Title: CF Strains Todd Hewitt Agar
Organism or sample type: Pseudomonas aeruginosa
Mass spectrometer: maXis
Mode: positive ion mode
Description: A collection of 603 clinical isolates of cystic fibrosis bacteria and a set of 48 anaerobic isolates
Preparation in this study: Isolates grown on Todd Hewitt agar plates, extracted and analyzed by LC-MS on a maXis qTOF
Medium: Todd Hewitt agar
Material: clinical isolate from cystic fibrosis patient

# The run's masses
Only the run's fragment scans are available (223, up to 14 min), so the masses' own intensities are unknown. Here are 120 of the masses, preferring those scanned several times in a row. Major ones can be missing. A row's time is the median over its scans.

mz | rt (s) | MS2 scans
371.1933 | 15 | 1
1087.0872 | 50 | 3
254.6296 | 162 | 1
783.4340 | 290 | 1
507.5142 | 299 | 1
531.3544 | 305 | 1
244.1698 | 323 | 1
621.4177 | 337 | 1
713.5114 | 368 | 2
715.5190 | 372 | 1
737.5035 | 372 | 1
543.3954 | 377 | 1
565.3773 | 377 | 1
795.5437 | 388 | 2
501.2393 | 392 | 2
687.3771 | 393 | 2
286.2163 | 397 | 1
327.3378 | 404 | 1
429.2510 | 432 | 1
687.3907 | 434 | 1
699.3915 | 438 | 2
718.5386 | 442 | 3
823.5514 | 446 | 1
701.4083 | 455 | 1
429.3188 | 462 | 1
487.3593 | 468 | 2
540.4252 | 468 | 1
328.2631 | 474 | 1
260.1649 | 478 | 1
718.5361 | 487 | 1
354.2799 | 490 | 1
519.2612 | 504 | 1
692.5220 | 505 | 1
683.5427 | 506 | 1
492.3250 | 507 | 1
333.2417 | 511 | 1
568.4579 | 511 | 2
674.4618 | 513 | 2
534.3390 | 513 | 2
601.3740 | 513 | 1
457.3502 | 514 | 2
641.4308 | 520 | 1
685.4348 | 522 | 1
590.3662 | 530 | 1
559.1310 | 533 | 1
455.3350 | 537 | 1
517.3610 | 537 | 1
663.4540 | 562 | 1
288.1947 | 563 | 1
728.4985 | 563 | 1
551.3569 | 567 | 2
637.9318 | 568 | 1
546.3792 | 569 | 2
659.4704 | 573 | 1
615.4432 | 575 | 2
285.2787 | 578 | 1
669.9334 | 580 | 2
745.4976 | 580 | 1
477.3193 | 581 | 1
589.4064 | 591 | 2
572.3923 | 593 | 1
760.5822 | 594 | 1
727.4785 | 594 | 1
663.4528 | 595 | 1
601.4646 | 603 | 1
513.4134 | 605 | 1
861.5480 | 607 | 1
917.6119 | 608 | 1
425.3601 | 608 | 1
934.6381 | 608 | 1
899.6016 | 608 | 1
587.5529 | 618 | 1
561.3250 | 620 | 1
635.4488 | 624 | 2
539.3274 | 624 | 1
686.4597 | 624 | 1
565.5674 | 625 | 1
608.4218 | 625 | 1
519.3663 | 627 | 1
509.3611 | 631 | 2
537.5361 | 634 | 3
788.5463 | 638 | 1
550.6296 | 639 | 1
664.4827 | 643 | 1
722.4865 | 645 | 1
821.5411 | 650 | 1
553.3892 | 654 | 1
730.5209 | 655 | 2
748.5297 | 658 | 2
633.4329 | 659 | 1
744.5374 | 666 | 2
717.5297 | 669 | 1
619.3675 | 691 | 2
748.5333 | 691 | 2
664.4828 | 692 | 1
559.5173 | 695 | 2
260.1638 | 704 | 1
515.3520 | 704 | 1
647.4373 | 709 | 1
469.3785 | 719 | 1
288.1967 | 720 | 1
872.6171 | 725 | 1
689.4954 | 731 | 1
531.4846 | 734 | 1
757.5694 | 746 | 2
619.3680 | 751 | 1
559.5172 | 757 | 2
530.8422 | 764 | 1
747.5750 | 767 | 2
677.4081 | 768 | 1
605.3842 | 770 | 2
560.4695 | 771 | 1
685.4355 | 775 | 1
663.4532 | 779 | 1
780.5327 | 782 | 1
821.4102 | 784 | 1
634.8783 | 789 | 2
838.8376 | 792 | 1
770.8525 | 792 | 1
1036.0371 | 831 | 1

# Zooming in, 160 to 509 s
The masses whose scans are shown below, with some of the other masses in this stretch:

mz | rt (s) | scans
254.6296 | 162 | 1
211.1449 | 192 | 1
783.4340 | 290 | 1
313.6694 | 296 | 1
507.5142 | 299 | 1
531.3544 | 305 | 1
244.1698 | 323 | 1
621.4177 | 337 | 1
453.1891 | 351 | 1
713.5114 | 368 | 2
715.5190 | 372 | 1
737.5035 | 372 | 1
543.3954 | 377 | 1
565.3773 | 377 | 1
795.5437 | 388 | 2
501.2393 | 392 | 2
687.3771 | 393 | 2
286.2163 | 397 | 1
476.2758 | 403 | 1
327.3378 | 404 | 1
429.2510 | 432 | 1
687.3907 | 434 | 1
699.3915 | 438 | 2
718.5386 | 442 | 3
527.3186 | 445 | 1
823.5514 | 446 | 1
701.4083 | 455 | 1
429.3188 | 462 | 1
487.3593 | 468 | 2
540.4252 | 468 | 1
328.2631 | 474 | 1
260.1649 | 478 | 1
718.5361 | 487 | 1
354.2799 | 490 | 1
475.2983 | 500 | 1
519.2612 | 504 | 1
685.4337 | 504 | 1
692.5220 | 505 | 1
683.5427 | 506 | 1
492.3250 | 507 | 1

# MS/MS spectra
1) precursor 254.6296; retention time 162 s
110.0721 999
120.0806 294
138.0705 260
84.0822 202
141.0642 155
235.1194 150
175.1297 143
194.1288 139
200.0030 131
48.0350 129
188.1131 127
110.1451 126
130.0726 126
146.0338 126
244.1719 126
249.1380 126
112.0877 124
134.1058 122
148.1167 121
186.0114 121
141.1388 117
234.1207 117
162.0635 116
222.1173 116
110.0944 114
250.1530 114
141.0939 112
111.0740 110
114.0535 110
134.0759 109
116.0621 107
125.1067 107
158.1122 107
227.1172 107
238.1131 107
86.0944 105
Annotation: Formula: undetermined. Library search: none.

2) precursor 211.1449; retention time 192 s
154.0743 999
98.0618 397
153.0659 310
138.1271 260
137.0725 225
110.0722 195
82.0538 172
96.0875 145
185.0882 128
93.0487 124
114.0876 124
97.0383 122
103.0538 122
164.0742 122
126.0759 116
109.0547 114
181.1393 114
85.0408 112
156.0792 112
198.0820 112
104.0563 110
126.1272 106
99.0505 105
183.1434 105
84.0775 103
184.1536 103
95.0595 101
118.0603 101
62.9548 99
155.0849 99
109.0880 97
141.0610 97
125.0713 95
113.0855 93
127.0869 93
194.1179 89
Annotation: Tentatively Cyclo(proline-leucine), CC(C)CC1NC(=O)C2CCCN2C1=O or a related isomer (C11H18N2O2, [M+H]+).

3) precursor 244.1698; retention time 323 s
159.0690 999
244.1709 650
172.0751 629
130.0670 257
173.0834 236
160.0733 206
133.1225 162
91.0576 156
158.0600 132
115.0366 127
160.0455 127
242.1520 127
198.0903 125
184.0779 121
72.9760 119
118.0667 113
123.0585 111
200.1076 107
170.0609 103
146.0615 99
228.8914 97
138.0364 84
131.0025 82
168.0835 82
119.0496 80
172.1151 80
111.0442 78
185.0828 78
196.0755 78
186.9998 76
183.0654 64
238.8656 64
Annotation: C16H22NO+; most likely C16H21NO as [M+H]+. No structure assigned.

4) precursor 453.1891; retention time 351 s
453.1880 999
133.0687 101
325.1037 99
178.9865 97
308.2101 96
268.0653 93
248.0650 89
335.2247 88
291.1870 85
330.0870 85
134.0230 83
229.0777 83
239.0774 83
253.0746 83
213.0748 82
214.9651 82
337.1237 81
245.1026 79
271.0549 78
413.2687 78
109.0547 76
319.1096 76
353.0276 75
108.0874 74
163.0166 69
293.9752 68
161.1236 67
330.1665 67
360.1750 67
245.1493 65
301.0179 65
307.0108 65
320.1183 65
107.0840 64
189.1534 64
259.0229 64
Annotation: Tentative composition C24H30NaO7+. Another ion of the same compound would help confirm this.

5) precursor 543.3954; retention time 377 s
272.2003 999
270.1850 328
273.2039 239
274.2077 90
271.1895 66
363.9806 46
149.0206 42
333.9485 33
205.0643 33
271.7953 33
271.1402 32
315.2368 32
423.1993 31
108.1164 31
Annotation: Tentative composition C36H51N2O2+.
Peaks: m/z 270.1850 C18H24NO+ | m/z 272.2003 C18H26NO+

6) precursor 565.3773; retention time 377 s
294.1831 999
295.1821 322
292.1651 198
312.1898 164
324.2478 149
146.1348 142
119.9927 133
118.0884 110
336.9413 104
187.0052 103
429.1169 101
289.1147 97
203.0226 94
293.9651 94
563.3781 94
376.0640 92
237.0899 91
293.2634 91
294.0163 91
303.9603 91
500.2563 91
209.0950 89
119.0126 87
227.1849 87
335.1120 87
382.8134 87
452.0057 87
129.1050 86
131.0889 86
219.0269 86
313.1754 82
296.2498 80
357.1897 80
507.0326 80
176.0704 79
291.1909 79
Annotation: Tentative composition C36H50N2NaO2+. Another ion of the same compound would help confirm this.
Peaks: m/z 176.0704 C10H10NO2+ | m/z 209.0950 C15H13O+ | m/z 237.0899 C16H13O2+ | m/z 292.1651 C18H23NNaO+ | m/z 312.1898 C18H27NNaO2+ | m/z 357.1897 C22H26N2NaO+

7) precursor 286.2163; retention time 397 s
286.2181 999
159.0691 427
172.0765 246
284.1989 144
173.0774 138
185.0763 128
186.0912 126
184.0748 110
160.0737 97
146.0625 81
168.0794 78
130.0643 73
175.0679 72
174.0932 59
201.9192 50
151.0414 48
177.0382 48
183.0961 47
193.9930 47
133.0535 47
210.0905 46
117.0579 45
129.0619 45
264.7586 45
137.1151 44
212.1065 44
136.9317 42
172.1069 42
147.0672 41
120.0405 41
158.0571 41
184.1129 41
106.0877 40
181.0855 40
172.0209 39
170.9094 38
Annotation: C19H28NO+; most likely C19H27NO as [M+H]+. No structure assigned.

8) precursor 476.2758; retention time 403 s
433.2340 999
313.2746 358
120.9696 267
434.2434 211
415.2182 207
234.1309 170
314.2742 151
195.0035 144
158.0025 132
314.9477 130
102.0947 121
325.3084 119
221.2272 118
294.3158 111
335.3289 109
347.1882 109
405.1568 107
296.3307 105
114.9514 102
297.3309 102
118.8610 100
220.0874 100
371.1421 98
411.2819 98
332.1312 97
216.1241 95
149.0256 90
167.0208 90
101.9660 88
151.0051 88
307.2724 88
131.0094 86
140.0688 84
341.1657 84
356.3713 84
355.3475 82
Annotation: A weak lead: LPE 16:0, C21H44NO7P, [M+Na]+.
Peaks: m/z 221.2272 C16H29+ | m/z 294.3158 C20H40N+ | m/z 296.3307 C20H42N+ | m/z 313.2746 C19H37O3+ | m/z 415.2182 C19H37NaO6P+ | m/z 433.2340 C19H39NaO7P+

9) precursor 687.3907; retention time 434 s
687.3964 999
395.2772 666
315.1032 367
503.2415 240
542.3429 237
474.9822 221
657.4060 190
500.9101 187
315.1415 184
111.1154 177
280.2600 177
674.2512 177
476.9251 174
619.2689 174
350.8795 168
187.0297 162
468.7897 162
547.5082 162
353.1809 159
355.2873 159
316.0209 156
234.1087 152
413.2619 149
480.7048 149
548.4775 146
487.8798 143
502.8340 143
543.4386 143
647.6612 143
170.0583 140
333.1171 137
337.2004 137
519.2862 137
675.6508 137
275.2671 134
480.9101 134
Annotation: Tentative composition C33H60NaO13+. This scan alone may not settle the call.

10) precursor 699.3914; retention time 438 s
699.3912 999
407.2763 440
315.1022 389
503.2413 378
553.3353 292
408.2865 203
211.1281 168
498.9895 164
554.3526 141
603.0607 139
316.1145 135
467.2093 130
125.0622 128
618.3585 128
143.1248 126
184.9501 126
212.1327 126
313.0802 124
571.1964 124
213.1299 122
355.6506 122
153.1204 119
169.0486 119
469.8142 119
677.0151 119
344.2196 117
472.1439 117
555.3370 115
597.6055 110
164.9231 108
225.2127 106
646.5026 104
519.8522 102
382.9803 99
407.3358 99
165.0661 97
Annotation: C34H60NaO13+; most likely C34H60O13 as [M+Na]+. No structure assigned. Class: Fatty Acyls. This scan alone may not settle the call.
Peaks: m/z 169.0486 C8H9O4+ | m/z 211.1281 C10H20NaO3+ | m/z 407.3358 C22H47O6+ | m/z 503.2413 C22H40NaO11+ | m/z 555.3370 C26H51O12+ | m/z 699.3912 C34H60NaO13+ precursor
Chance of each structure for C34H60O13 [M+Na]+: CCCCCCCC=CC(CC(=O)O)OC(=O)CC(CCCCCCC)OC1OC(C)C(O)C(O)C1OC1OC(C)C(O)C(O)C1O (in silico), p=11% | something else, p=89%

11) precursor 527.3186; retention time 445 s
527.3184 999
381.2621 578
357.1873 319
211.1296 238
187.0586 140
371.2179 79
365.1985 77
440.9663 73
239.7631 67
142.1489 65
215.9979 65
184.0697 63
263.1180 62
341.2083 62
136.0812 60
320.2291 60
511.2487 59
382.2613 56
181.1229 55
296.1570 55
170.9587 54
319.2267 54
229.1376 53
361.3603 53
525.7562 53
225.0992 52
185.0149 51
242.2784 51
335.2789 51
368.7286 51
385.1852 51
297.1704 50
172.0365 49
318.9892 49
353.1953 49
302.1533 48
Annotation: Tentatively Rha-C10-C10, CCCCCCCC(CC(=O)O)OC(=O)CC(CCCCCCC)OC1OC(C)C(O)C(O)C1O or a related isomer (C26H48O9, [M+Na]+).
Peaks: m/z 181.1229 C11H17O2+ | m/z 211.1296 C10H20NaO3+ | m/z 297.1704 C16H25O5+ | m/z 335.2789 C18H39O5+ | m/z 353.1953 C17H30NaO6+ | m/z 371.2179 C23H31O4+ | m/z 385.1852 C17H30NaO8+ | m/z 527.3184 C26H48NaO9+ precursor
Chance of each structure for C26H48O9 [M+Na]+: Rha-C10-C10, CCCCCCCC(CC(=O)O)OC(=O)CC(CCCCCCC)OC1OC(C)C(O)C(O)C1O, p=43% | CC1OC(OCCCCCCCCCC(=O)OCCCCCCCCCC(=O)O)C(O)C(O)C1O, p=6% | CCCCCCCCC(OC(=O)CC(CCCCCCC)OC1OC(C)C(O)C(O)C1O)C(=O)O, p=3% | something else, p=48%

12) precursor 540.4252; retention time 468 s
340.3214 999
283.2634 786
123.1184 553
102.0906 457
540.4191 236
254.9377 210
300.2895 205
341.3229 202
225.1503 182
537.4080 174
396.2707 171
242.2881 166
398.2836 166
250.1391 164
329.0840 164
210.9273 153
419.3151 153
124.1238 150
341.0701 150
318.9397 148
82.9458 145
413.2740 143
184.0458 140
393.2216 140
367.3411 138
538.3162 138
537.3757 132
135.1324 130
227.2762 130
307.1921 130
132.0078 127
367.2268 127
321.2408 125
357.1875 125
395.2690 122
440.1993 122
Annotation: Tentative composition C31H58NO6+.

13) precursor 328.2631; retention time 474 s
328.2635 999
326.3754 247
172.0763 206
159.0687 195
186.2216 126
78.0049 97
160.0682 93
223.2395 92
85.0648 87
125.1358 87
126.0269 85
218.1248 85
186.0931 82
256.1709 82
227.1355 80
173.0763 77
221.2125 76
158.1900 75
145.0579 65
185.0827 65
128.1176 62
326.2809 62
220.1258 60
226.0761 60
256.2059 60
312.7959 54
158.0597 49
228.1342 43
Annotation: Tentative composition C22H34NO+. This scan alone may not settle the call.

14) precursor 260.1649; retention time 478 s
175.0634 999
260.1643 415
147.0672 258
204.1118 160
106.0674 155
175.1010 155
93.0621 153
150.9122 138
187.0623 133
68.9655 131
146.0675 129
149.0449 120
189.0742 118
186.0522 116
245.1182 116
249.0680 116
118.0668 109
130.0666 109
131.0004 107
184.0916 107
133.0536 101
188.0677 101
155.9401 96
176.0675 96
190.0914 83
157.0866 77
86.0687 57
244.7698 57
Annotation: [M+H]+ of C16H21NO2; probably 2-heptyl-3-hydroxy-4(1H)-Quinolone, CCCCCCCc1nc2ccccc2c(O)c1O or a near isomer. Much of the strong signal is not assigned to this ion.

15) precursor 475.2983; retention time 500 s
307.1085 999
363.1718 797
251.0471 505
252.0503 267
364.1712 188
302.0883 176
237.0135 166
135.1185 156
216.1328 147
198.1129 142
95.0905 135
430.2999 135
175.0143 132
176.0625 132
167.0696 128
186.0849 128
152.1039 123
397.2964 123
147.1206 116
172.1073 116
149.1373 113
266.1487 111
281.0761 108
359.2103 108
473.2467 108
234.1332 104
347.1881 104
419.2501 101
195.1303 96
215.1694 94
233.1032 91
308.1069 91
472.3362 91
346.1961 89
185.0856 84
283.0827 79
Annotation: Tentative composition C28H44O4P+.

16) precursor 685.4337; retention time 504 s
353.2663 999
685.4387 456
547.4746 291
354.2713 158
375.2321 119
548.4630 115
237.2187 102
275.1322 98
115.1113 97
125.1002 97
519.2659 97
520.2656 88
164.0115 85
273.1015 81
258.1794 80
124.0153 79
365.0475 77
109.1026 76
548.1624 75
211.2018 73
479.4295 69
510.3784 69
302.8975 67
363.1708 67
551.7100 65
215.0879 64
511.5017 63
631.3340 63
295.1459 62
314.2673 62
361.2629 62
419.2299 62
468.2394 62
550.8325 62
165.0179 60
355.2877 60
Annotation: Tentative composition C42H63NaO4P+. Another ion of the same compound would help confirm this.

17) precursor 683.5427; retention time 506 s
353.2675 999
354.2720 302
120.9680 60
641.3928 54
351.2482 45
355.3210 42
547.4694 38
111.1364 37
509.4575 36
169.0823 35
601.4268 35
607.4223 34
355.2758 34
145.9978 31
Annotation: Ion formula C38H76NaO8+; adduct and structure open. This scan alone may not settle the call.
Peaks: m/z 351.2482 C19H36NaO4+ | m/z 355.3210 C22H43O3+

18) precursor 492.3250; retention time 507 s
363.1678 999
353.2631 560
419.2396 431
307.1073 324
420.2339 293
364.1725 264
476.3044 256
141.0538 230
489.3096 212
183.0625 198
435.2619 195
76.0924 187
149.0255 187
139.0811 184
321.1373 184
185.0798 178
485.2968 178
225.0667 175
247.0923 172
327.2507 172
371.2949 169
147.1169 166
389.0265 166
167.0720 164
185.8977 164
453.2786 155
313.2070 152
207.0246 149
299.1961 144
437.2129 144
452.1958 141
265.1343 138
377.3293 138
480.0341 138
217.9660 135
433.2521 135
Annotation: Tentative composition C30H42N3O3+. This scan alone may not settle the call.
Peaks: m/z 141.0538 C7H9O3+ | m/z 147.1169 C11H15+ | m/z 225.0667 C13H9N2O2+ | m/z 265.1343 C17H17N2O+ | m/z 307.1073 C18H15N2O3+ | m/z 363.1678 C22H23N2O3+ | m/z 371.2949 C25H39O2+ | m/z 435.2619 C27H35N2O3+

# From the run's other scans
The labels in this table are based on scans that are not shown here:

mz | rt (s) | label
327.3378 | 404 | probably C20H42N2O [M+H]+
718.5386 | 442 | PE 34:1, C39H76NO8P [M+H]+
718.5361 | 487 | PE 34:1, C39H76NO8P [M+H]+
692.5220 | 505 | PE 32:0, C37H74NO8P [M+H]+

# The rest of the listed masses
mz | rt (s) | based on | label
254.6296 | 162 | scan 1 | not assigned
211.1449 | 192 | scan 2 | tentatively Cyclo(proline-leucine) or an isomer, C11H18N2O2 [M+H]+
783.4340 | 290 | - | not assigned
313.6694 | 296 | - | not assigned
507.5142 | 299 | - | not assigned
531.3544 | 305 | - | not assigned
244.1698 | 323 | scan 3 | probably C16H21NO [M+H]+
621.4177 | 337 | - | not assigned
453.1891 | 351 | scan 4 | tentatively C24H30NaO7+
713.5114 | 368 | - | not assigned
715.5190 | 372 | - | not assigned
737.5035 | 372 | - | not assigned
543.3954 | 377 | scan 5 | tentatively C36H51N2O2+
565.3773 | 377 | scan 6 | tentatively C36H50N2NaO2+
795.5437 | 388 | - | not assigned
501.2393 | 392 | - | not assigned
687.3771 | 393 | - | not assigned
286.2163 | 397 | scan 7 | probably C19H27NO [M+H]+
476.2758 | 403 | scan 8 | tentatively LPE 16:0, C21H44NO7P [M+Na]+
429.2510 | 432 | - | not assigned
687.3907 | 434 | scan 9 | tentatively C33H60NaO13+
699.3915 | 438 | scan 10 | probably C34H60O13 [M+Na]+
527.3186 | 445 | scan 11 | tentatively Rha-C10-C10 or an isomer, C26H48O9 [M+Na]+
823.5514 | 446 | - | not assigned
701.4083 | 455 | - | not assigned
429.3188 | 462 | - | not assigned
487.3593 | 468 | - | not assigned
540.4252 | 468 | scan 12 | tentatively C31H58NO6+
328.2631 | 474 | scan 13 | tentatively C22H34NO+
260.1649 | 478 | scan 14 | likely 2-heptyl-3-hydroxy-4(1H)-Quinolone or an isomer, C16H21NO2 [M+H]+ (the spectrum may be mixed)
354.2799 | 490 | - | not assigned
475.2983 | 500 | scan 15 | tentatively C28H44O4P+
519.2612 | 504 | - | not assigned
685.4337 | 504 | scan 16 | tentatively C42H63NaO4P+
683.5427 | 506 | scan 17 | probably C38H76NaO8+
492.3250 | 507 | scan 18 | tentatively C30H42N3O3+